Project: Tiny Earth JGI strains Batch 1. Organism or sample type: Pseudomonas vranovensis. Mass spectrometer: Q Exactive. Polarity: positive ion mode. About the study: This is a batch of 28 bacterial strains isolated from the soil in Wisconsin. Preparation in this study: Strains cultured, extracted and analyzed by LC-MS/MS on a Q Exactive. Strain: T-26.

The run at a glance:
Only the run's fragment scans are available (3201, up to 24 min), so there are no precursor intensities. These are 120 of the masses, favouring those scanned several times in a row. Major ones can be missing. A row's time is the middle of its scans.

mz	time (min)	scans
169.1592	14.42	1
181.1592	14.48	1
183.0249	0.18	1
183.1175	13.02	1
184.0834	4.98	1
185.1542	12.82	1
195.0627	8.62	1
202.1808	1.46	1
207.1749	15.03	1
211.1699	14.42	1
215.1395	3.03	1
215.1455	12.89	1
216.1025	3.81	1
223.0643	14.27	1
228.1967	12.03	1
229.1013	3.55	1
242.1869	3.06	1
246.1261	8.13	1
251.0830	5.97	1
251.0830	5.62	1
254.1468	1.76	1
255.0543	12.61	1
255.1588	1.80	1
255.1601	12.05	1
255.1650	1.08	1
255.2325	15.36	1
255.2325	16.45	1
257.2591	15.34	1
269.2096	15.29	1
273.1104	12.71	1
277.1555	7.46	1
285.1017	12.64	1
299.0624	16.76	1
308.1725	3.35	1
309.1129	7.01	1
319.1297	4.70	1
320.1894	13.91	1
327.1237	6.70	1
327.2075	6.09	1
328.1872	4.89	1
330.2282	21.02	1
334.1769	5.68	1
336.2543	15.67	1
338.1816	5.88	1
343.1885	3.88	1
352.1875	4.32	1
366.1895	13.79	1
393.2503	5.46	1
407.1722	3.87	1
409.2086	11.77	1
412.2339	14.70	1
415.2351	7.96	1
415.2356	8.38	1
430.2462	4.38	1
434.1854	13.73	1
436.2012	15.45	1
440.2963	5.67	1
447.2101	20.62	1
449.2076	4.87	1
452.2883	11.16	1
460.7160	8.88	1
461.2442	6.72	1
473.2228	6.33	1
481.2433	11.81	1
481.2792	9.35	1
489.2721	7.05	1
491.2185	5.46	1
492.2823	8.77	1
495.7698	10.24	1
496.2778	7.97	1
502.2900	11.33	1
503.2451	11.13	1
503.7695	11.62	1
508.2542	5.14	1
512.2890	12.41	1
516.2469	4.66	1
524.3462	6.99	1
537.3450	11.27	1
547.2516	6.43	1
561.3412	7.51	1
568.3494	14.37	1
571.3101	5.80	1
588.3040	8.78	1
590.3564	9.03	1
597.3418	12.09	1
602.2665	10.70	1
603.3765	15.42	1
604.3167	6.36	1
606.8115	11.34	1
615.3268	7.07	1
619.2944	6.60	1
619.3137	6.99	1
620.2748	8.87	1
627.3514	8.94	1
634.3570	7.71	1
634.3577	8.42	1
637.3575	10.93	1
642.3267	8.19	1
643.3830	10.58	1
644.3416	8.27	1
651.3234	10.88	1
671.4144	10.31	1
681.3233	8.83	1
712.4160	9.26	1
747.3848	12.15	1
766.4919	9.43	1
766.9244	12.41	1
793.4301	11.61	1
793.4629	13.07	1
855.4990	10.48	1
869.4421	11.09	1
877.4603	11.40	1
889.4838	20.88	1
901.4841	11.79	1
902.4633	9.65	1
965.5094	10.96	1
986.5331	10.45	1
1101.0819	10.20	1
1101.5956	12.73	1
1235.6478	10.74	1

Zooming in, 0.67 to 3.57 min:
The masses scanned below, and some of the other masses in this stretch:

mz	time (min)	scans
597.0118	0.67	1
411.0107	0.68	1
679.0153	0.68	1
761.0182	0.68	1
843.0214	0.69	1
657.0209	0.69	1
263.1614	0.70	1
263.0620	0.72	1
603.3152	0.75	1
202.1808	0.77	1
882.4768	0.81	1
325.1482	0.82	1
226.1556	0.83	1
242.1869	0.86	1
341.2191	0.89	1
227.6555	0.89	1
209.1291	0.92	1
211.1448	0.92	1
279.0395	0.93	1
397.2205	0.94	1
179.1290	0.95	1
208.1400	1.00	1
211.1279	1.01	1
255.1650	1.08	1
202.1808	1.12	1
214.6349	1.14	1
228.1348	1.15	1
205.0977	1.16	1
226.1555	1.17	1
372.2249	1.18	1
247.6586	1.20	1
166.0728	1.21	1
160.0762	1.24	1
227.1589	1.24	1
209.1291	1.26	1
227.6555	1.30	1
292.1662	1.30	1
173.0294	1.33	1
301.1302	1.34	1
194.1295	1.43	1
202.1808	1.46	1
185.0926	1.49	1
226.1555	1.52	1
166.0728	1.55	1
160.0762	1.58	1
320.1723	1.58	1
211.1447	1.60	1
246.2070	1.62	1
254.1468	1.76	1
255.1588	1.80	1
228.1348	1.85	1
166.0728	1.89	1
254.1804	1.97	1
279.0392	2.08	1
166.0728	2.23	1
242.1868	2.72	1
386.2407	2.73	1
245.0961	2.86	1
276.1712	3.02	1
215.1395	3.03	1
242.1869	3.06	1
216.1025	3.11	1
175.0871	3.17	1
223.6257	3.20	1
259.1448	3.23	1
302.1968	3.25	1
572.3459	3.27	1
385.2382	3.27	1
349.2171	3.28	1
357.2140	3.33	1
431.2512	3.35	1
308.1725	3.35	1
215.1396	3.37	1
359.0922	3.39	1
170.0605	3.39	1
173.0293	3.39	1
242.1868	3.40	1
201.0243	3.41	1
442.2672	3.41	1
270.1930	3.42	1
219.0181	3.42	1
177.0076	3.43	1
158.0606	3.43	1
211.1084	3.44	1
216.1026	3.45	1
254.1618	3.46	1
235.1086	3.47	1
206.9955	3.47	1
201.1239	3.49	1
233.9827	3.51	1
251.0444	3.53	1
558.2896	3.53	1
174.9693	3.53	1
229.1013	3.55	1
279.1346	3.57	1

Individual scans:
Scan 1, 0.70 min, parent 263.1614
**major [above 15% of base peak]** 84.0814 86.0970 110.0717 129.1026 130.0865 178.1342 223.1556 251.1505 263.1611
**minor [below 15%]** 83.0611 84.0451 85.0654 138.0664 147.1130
Small ions: 147.1130 C6H15N2O2+, 138.0664 C6H8N3O+, 130.0865 C6H12NO2+, 129.1026 C6H13N2O+, 110.0717 C5H8N3+, 86.0970 C5H12N+, 84.0814 C5H10N+, 84.0451 C4H6NO+. Commonly read as 110.0717 (histidine immonium), 86.0970 (leucine or isoleucine immonium), 84.0814 (lysine or pipecolate immonium), though other structures fit. No confident formula. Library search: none.

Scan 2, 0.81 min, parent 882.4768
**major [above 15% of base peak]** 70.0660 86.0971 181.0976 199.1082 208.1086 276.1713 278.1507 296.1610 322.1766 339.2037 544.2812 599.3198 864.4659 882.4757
Neutral losses: H2O to 864.4659. Small ions: 86.0971 C5H12N+. Commonly read as 86.0971 (leucine or isoleucine immonium), though other structures fit. No confident formula. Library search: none.

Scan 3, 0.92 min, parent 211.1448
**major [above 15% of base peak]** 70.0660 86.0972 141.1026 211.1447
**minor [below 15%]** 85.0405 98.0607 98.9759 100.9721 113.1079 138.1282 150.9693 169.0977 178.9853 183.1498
Likely formula C11H18N2O2 ([M+H]+, ion C11H19N2O2+). Likely class: Carboxylic acids and derivatives.
Assigned peaks: 70.0660: C4H8N+ | 85.0405: C3H5N2O+ | 86.0972: C5H12N+ | 98.0607: C5H8NO+ | 113.1079: C6H13N2+ | 138.1282: C9H16N+ | 141.1026: C7H13N2O+ | 169.0977: C8H13N2O2+ | 183.1498: C10H19N2O+ | 211.1447: C11H19N2O2+ (precursor)
Structure candidates for C11H18N2O2 [M+H]+, most likely first: Cyclo(proline-leucine), CC(C)CC1NC(=O)C2CCCN2C1=O 0.46 | something else 0.54

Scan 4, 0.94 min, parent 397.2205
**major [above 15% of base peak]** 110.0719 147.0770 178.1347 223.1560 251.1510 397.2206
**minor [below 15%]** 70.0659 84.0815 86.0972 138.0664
[M+H]+ of C17H28N6O5; a weak lead is CC(C)CC(NC(=O)C(N)Cc1cnc[nH]1)C(=O)NC(CCC(N)=O)C(=O)O or something close to it. Likely class: Polypeptides.
Assigned peaks: 70.0659: C4H8N+ | 84.0815: C5H10N+ | 86.0972: C5H12N+ | 110.0719: C5H8N3+ | 138.0664: C6H8N3O+ | 147.0770: C5H11N2O3+ | 178.1347: C10H16N3+ | 223.1560: C11H19N4O+ | 251.1510: C12H19N4O2+ | 397.2206: C17H29N6O5+ (precursor)
Structure candidates for C17H28N6O5 [M+H]+, most likely first: CC(C)CC(NC(=O)C(N)Cc1cnc[nH]1)C(=O)NC(CCC(N)=O)C(=O)O 0.10 | CCC(C)C(NC(=O)C(N)Cc1cnc[nH]1)C(=O)NC(CCC(N)=O)C(=O)O 0.04 | something else 0.86

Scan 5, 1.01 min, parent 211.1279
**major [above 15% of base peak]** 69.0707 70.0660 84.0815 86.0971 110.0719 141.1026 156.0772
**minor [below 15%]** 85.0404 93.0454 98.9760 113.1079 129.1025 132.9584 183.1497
Small ions: 113.1079 C6H13N2+, 93.0454 C5H5N2+, 86.0971 C5H12N+, 84.0815 C5H10N+. Commonly read as 86.0971 (leucine or isoleucine immonium), 84.0815 (lysine or pipecolate immonium), though other structures fit. No confident formula. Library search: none.

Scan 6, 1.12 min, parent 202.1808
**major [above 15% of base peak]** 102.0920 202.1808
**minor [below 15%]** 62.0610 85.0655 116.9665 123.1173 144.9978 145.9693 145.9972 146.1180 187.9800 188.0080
4-Hydroxy-1-(2-hydroxyethyl)-2,2,6,6-tetramethylpiperidine, C11H23NO2, [M+H]+, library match (level 2). SMILES CC1(C)CC(O)CC(C)(C)N1CCO A positional isomer or stereoisomer could give the same spectrum.
Assigned peaks: 62.0610: C2H8NO+ | 85.0655: C5H9O+ | 102.0920: C5H12NO+ | 123.1173: C9H15+ | 146.1180: C7H16NO2+ | 202.1808: C11H24NO2+ (precursor)

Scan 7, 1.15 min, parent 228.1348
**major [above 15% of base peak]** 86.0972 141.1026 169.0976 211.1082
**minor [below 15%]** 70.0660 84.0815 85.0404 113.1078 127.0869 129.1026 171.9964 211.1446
Likely formula C10H17N3O3 ([M+H]+, ion C10H18N3O3+). Likely class: Carboxylic acids and derivatives.
Assigned peaks: 70.0660: C4H8N+ | 84.0815: C5H10N+ | 85.0404: C3H5N2O+ | 86.0972: C5H12N+ | 113.1078: C6H13N2+ | 127.0869: C6H11N2O+ | 129.1026: C6H13N2O+ | 141.1026: C7H13N2O+ | 169.0976: C8H13N2O2+ | 211.1082: C10H15N2O3+
Structure candidates for C10H17N3O3 [M+H]+, most likely first: Cordycedipeptide A, CCC(C)C1NC(=O)C(CC(N)=O)NC1=O 0.39 | CC(C)CC1NC(=O)C(CC(N)=O)NC1=O 0.20 | something else 0.41

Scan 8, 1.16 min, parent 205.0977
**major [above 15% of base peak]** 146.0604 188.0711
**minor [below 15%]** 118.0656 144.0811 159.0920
Neutral formula C11H12N2O2 ([M+H]+); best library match Tryptophan, SMILES NC(Cc1c[nH]c2ccccc12)C(=O)O. Could also be O=C(O)CNCc1c[nH]c2ccccc12. Belongs to Organoheterocyclic compounds > Indoles and derivatives.
Assigned peaks: 118.0656: C8H8N+ | 144.0811: C10H10N+ | 146.0604: C9H8NO+ | 159.0920: C10H11N2+ | 188.0711: C11H10NO2+

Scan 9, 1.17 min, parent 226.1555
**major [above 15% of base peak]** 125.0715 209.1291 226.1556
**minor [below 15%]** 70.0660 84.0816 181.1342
Likely formula C11H19N3O2 ([M+H]+, ion C11H20N3O2+). Likely class: Carboxylic acids and derivatives.
Assigned peaks: 70.0660: C4H8N+ | 84.0816: C5H10N+ | 125.0715: C6H9N2O+ | 181.1342: C10H17N2O+ | 209.1291: C11H17N2O2+ | 226.1556: C11H20N3O2+ (precursor)

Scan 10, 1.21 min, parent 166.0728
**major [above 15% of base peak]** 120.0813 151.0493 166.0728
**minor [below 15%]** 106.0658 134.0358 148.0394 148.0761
Best ion formula, uncertain: C6H8N5O+.

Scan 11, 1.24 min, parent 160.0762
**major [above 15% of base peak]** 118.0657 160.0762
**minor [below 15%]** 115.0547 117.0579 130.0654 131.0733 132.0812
[M+H]+ of Indole-3-acetaldehyde (C10H9NO); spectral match. O=CCc1c[nH]c2ccccc12. Class: Indoles and derivatives.
Assigned peaks: 115.0547: C9H7+ | 118.0657: C8H8N+ | 130.0654: C9H8N+ indolylmethyl (quinolinium) | 132.0812: C9H10N+ | 160.0762: C10H10NO+ (precursor)

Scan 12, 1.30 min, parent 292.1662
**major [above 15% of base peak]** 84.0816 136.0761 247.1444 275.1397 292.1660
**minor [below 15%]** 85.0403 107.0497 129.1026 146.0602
Likely formula C15H21N3O3 ([M+H]+, ion C15H22N3O3+). Likely class: Carboxylic acids and derivatives.
Assigned peaks: 84.0816: C5H10N+ | 85.0403: C3H5N2O+ | 107.0497: C7H7O+ | 129.1026: C6H13N2O+ | 136.0761: C8H10NO+ | 146.0602: C9H8NO+ | 247.1444: C14H19N2O2+ | 275.1397: C15H19N2O3+ | 292.1660: C15H22N3O3+ (precursor)

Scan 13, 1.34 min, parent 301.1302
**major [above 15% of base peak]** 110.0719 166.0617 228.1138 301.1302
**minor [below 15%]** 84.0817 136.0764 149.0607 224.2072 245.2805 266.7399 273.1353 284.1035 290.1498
Composition C15H17N4O3+; not identified further. Likely class: Carboxylic acids and derivatives.
Assigned peaks: 84.0817: C5H10N+ | 110.0719: C5H8N3+ | 136.0764: C8H10NO+ | 149.0607: C9H9O2+ | 166.0617: C7H8N3O2+ | 228.1138: C13H14N3O+ | 273.1353: C14H17N4O2+ | 284.1035: C15H14N3O3+ | 301.1302: C15H17N4O3+ (precursor)
Structure candidates, most likely first: YH dipeptide, NC(Cc1ccc(O)cc1)C(=O)NC(Cc1cnc[nH]1)C(=O)O as [M+H-H2O]+ 0.24 | histidyltyrosine, NC(Cc1cnc[nH]1)C(=O)NC(Cc1ccc(O)cc1)C(=O)O as [M+H-H2O]+ 0.05 | O=C1NC(Cc2cnc[nH]2)C(=O)NC1Cc1ccc(O)cc1 as [M+H]+ (in silico) 0.03 | something else 0.68

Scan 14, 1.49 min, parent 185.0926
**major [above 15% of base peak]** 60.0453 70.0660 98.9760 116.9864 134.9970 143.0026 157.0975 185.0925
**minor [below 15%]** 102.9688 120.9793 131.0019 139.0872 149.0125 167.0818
Likely formula C8H12N2O3 ([M+H]+, ion C8H13N2O3+).

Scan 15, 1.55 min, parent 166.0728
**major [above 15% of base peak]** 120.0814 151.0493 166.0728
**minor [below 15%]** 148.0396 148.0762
Best ion formula, uncertain: C6H8N5O+.

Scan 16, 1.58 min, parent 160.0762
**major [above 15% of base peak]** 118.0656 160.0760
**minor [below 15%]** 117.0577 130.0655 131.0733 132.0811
Neutral formula C10H9NO ([M+H]+); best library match Indole-3-acetaldehyde, SMILES O=CCc1c[nH]c2ccccc12. Stereochemistry is not determined. Class: Organoheterocyclic compounds > Indoles and derivatives.
Assigned peaks: 118.0656: C8H8N+ | 130.0655: C9H8N+ indolylmethyl (quinolinium) | 132.0811: C9H10N+ | 160.0760: C10H10NO+ (precursor)

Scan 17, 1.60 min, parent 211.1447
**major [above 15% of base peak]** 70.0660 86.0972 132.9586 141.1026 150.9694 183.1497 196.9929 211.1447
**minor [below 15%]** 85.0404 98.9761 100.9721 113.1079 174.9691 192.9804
Likely formula C11H18N2O2 ([M+H]+, ion C11H19N2O2+).
Assigned peaks: 70.0660: C4H8N+ | 85.0404: C3H5N2O+ | 86.0972: C5H12N+ | 113.1079: C6H13N2+ | 141.1026: C7H13N2O+ | 183.1497: C10H19N2O+ | 211.1447: C11H19N2O2+ (precursor)
Structure candidates for C11H18N2O2 [M+H]+, most likely first: Cyclo(proline-leucine), CC(C)CC1NC(=O)C2CCCN2C1=O 0.26 | something else 0.74

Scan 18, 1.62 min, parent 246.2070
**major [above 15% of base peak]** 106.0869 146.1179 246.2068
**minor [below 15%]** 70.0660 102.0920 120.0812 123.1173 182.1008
Likely formula C13H27NO3 ([M+H]+, ion C13H28NO3+).
Assigned peaks: 70.0660: C4H8N+ | 102.0920: C5H12NO+ | 106.0869: C4H12NO2+ | 120.0812: C8H10N+ | 123.1173: C9H15+ | 146.1179: C7H16NO2+ | 246.2068: C13H28NO3+ (precursor)
Structure candidates for C13H27NO3 [M+H]+, most likely first: CC1(C)CC(O)CC(C)(C)N1CCOCCO (in silico) 0.17 | CC(C)(O)CON1C(C)(C)CC(O)CC1(C)C 0.09 | something else 0.74

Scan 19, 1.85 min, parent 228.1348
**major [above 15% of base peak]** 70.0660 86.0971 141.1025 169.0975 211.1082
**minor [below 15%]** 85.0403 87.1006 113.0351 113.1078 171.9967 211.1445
Likely formula C10H17N3O3 ([M+H]+, ion C10H18N3O3+). Likely class: Carboxylic acids and derivatives.
Assigned peaks: 70.0660: C4H8N+ | 85.0403: C3H5N2O+ | 86.0971: C5H12N+ | 113.0351: C4H5N2O2+ | 113.1078: C6H13N2+ | 141.1025: C7H13N2O+ | 169.0975: C8H13N2O2+ | 211.1082: C10H15N2O3+
Structure candidates for C10H17N3O3 [M+H]+, most likely first: Cordycedipeptide A, CCC(C)C1NC(=O)C(CC(N)=O)NC1=O 0.39 | CC(C)CC1NC(=O)C(CC(N)=O)NC1=O 0.20 | something else 0.41

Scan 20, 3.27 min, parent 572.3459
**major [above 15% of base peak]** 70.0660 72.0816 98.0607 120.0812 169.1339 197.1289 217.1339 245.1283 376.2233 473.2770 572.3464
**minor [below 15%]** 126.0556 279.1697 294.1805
[M+H]+ of C30H45N5O6; a weak lead is CC(C)CC(NC(=O)C(Cc1ccccc1)NC(=O)C1CCCN1C(=O)C1CCCN1C(=O)C(N)C(C)C)C(=O)O or something close to it. Likely class: Polypeptides.
Assigned peaks: 70.0660: C4H8N+ | 72.0816: C4H10N+ | 98.0607: C5H8NO+ | 120.0812: C8H10N+ | 126.0556: C6H8NO2+ | 169.1339: C9H17N2O+ | 197.1289: C10H17N2O2+ | 217.1339: C13H17N2O+ | 245.1283: C12H15N5O+• | 473.2770: C25H37N4O5+ | 572.3464: C30H46N5O6+ (precursor)
Structure candidates for C30H45N5O6 [M+H]+, most likely first: CC(C)CC(NC(=O)C(Cc1ccccc1)NC(=O)C1CCCN1C(=O)C1CCCN1C(=O)C(N)C(C)C)C(=O)O 0.36 | something else 0.64

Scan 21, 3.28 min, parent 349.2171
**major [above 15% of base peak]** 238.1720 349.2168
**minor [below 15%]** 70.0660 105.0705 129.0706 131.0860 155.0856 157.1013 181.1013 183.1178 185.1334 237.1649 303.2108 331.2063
Neutral losses: H2O to 331.2063, CH2O2 to 303.2108. Small ions: 157.1013 C12H13+, 155.0856 C12H11+, 131.0860 C10H11+, 129.0706 C10H9+, 105.0705 C8H9+. No confident formula. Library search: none.

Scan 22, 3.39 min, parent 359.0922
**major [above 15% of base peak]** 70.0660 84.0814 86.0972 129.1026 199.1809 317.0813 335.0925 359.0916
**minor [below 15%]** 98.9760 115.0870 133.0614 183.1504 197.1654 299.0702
Neutral losses: C2H2O to 317.0813. Small ions: 129.1026 C6H13N2O+, 115.0870 C5H11N2O+, 84.0814 C5H10N+. Commonly read as 84.0814 (lysine or pipecolate immonium), though other structures fit. Formula candidates: C14H19N2O7S+ 0.13. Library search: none.

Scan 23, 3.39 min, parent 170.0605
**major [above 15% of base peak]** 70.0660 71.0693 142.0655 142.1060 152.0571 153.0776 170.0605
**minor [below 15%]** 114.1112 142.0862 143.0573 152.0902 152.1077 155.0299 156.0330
Best ion formula, uncertain: C11H8NO+.

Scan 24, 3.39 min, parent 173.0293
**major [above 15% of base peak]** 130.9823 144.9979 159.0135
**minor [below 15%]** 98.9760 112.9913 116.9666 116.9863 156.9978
Likely magnesium adduct ion: MgC4H6N4ONa+.

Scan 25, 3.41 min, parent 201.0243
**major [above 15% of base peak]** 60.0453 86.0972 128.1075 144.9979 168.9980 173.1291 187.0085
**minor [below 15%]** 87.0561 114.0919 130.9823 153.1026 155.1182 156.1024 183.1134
Neutral losses: CH4O to 168.9980. No confident formula. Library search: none.

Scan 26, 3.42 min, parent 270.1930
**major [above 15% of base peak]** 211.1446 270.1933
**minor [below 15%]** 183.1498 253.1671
[M+H]+ of C12H23N5O2; a weak lead is cyclo(L-Leu-Arg), CC(C)CC1NC(=O)C(CCCNC(=N)N)NC1=O or something close to it. Likely class: Carboxylic acids and derivatives.
Assigned peaks: 183.1498: C10H19N2O+ | 211.1446: C11H19N2O2+ | 253.1671: C12H21N4O2+ | 270.1933: C12H24N5O2+ (precursor)
Structure candidates for C12H23N5O2 [M+H]+, most likely first: cyclo(L-Leu-Arg), CC(C)CC1NC(=O)C(CCCNC(=N)N)NC1=O 0.42 | CCC(C)C1NC(=O)C(CCCNC(=N)N)NC1=O (in silico) 0.07 | something else 0.51

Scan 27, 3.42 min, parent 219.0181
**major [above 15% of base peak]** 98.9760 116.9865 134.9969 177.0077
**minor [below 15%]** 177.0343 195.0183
Neutral losses: C2H2O to 177.0077. Formula candidates: C4H13O6P2+ 0.16. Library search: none.

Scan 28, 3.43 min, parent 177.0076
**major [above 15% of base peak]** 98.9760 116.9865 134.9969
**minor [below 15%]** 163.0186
Likely calcium adduct ion: CaC4H9O5+.

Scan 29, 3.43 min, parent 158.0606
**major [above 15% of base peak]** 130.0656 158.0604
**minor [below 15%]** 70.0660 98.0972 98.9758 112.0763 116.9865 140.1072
Best ion formula, uncertain: C10H8NO+.
Assigned peaks: 130.0656: C9H8N+ | 158.0604: C10H8NO+ (precursor)
Structure candidates for C10H9NO2 [M+H-H2O]+, most likely first: Indole-3-acetic acid, O=C(O)Cc1c[nH]c2ccccc12 0.22 | something else 0.78

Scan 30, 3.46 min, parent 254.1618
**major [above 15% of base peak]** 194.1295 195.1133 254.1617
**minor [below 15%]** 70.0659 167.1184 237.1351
[M+H]+ of C11H19N5O2; a weak lead is Verpacamide A, NC(N)=NCCCC1NC(=O)C2CCCN2C1=O or something close to it. Likely class: Carboxylic acids and derivatives.
Assigned peaks: 70.0659: C4H8N+ | 167.1184: C9H15N2O+ | 194.1295: C10H16N3O+ | 195.1133: C10H15N2O2+ | 237.1351: C11H17N4O2+ | 254.1617: C11H20N5O2+ (precursor)

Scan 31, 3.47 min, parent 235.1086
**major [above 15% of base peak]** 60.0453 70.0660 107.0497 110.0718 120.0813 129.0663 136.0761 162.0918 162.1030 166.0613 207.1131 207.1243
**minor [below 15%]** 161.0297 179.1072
Likely formula C12H14N2O3 ([M+H]+, ion C12H15N2O3+). Likely class: Carboxylic acids and derivatives.
Assigned peaks: 60.0453: C2H6NO+ | 70.0660: C4H8N+ | 107.0497: C7H7O+ | 120.0813: C8H10N+ | 129.0663: C5H9N2O2+ | 136.0761: C8H10NO+ | 162.0918: C10H12NO+ | 179.1072: C11H15O2+ | 207.1131: C11H15N2O2+
Structure candidates for C12H14N2O3 [M+H]+, most likely first: cyclo(L-Tyr-Ala), CC1NC(=O)C(Cc2ccc(O)cc2)NC1=O 0.42 | CYCLO(-PHE-SER), O=C1NC(Cc2ccccc2)C(=O)NC1CO 0.03 | something else 0.55

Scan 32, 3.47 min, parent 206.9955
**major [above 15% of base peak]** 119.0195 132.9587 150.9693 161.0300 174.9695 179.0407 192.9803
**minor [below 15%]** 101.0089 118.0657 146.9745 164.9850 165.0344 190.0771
Neutral losses: CH4O to 174.9695, C2H4O2 to 146.9745. No confident formula. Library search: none.

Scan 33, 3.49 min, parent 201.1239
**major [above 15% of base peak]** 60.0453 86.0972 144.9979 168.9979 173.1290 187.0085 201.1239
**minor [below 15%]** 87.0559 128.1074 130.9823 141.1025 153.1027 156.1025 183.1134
Best ion formula, uncertain: C9H17N2O3+. Possibly formed in the source. Much of the strong signal is not assigned to this ion.

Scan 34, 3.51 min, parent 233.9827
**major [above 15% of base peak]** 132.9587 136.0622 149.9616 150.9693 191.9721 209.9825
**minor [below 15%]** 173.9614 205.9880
Likely inorganic or metal-containing ion.

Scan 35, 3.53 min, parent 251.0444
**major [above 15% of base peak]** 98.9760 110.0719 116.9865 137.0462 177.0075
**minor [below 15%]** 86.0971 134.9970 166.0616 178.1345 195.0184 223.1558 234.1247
Small ions: 137.0462 C5H5N4O+, 110.0719 C5H8N3+, 86.0971 C5H12N+. Commonly read as 110.0719 (histidine immonium), though other structures fit. No confident formula. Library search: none.

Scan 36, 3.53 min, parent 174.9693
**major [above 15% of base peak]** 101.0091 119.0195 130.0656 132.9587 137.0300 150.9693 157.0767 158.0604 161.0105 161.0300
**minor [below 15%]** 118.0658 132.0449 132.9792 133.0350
Likely inorganic or metal-containing ion. A better scan would help confirm this.

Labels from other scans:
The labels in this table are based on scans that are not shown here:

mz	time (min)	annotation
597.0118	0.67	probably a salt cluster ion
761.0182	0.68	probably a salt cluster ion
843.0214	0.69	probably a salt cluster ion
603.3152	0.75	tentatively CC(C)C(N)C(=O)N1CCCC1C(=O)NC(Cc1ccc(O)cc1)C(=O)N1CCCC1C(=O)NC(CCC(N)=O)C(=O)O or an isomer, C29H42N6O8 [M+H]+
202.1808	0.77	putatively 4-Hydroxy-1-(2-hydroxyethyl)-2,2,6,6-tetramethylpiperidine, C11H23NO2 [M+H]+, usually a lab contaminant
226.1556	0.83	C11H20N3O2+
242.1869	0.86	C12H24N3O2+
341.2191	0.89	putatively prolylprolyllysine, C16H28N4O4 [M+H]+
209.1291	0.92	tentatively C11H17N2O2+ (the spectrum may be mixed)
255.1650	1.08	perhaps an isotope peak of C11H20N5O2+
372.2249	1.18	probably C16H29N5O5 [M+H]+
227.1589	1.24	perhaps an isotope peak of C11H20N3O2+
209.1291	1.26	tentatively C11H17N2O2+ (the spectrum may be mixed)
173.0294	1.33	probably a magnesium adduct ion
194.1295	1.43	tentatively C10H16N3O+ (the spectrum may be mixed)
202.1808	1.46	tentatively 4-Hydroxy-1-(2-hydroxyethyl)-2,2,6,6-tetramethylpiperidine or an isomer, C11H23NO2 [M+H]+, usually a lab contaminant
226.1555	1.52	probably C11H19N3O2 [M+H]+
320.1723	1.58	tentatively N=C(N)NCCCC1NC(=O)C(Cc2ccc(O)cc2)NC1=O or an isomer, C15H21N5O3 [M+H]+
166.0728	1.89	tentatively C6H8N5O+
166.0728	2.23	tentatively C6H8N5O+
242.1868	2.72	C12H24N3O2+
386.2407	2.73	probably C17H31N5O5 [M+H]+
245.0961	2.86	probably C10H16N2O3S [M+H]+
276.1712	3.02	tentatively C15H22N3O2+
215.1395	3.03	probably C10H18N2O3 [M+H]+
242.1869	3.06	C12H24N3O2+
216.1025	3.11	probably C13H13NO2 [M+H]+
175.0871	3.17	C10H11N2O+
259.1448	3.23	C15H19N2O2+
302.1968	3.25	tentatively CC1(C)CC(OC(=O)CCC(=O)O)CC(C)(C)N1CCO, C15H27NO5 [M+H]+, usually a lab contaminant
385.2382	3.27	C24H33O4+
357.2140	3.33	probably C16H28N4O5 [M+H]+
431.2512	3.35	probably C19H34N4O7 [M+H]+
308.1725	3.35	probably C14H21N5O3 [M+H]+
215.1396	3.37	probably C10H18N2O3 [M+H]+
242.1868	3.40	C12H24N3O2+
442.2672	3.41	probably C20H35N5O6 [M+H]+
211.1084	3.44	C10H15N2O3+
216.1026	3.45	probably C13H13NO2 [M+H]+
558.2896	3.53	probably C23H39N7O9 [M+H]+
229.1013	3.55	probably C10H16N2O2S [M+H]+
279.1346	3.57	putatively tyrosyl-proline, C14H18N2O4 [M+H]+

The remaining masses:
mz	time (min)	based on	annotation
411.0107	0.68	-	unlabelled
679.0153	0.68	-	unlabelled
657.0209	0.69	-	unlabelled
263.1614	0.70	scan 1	unlabelled
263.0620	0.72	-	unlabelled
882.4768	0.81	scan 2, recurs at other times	unlabelled (perhaps background, or a peak's tail)
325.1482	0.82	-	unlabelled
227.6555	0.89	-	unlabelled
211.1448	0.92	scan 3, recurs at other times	probably C11H18N2O2 [M+H]+ (perhaps background, or a peak's tail)
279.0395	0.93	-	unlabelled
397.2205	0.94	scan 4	tentatively CC(C)CC(NC(=O)C(N)Cc1cnc[nH]1)C(=O)NC(CCC(N)=O)C(=O)O or an isomer, C17H28N6O5 [M+H]+
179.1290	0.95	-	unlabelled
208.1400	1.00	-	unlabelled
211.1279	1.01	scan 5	unlabelled
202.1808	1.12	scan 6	putatively 4-Hydroxy-1-(2-hydroxyethyl)-2,2,6,6-tetramethylpiperidine, C11H23NO2 [M+H]+, usually a lab contaminant
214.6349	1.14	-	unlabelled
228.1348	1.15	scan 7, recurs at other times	probably C10H17N3O3 [M+H]+ (perhaps background, or a peak's tail)
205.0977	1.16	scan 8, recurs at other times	putatively Tryptophan or an isomer, C11H12N2O2 [M+H]+ (perhaps background, or a peak's tail)
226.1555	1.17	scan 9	probably C11H19N3O2 [M+H]+
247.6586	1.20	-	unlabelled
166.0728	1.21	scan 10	tentatively C6H8N5O+
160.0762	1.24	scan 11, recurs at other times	putatively Indole-3-acetaldehyde, C10H9NO [M+H]+ (perhaps background, or a peak's tail)
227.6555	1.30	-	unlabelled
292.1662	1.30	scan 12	probably C15H21N3O3 [M+H]+
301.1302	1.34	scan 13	C15H17N4O3+
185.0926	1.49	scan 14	probably C8H12N2O3 [M+H]+
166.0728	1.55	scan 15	tentatively C6H8N5O+
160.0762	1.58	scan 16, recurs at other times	putatively Indole-3-acetaldehyde, C10H9NO [M+H]+ (perhaps background, or a peak's tail)
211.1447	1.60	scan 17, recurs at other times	probably C11H18N2O2 [M+H]+ (perhaps background, or a peak's tail)
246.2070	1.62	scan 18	probably C13H27NO3 [M+H]+
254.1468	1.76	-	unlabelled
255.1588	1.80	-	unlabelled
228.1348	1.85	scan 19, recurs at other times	probably C10H17N3O3 [M+H]+ (perhaps background, or a peak's tail)
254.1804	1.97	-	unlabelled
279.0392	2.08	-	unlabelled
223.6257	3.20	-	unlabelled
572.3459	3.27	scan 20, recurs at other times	tentatively CC(C)CC(NC(=O)C(Cc1ccccc1)NC(=O)C1CCCN1C(=O)C1CCCN1C(=O)C(N)C(C)C)C(=O)O or an isomer, C30H45N5O6 [M+H]+ (perhaps background, or a peak's tail)
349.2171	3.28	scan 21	unlabelled
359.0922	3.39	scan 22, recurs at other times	unlabelled (perhaps background, or a peak's tail)
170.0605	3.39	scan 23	tentatively C11H8NO+
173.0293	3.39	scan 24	probably a magnesium adduct ion
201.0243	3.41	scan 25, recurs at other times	unlabelled (perhaps background, or a peak's tail)
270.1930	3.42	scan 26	tentatively cyclo(L-Leu-Arg) or an isomer, C12H23N5O2 [M+H]+
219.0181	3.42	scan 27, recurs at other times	unlabelled (perhaps background, or a peak's tail)
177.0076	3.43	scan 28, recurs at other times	probably a calcium adduct ion (perhaps background, or a peak's tail)
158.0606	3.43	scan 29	tentatively C10H8NO+
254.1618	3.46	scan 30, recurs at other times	tentatively Verpacamide A or an isomer, C11H19N5O2 [M+H]+ (perhaps background, or a peak's tail)
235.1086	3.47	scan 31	probably C12H14N2O3 [M+H]+
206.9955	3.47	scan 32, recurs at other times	unlabelled (perhaps background, or a peak's tail)
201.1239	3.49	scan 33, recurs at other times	tentatively C9H17N2O3+ (the spectrum may be mixed) (perhaps background, or a peak's tail)
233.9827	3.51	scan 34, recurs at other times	probably an inorganic or metal-containing ion (perhaps background, or a peak's tail)
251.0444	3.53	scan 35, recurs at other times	unlabelled (perhaps background, or a peak's tail)
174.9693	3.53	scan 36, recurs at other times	probably an inorganic or metal-containing ion (perhaps background, or a peak's tail)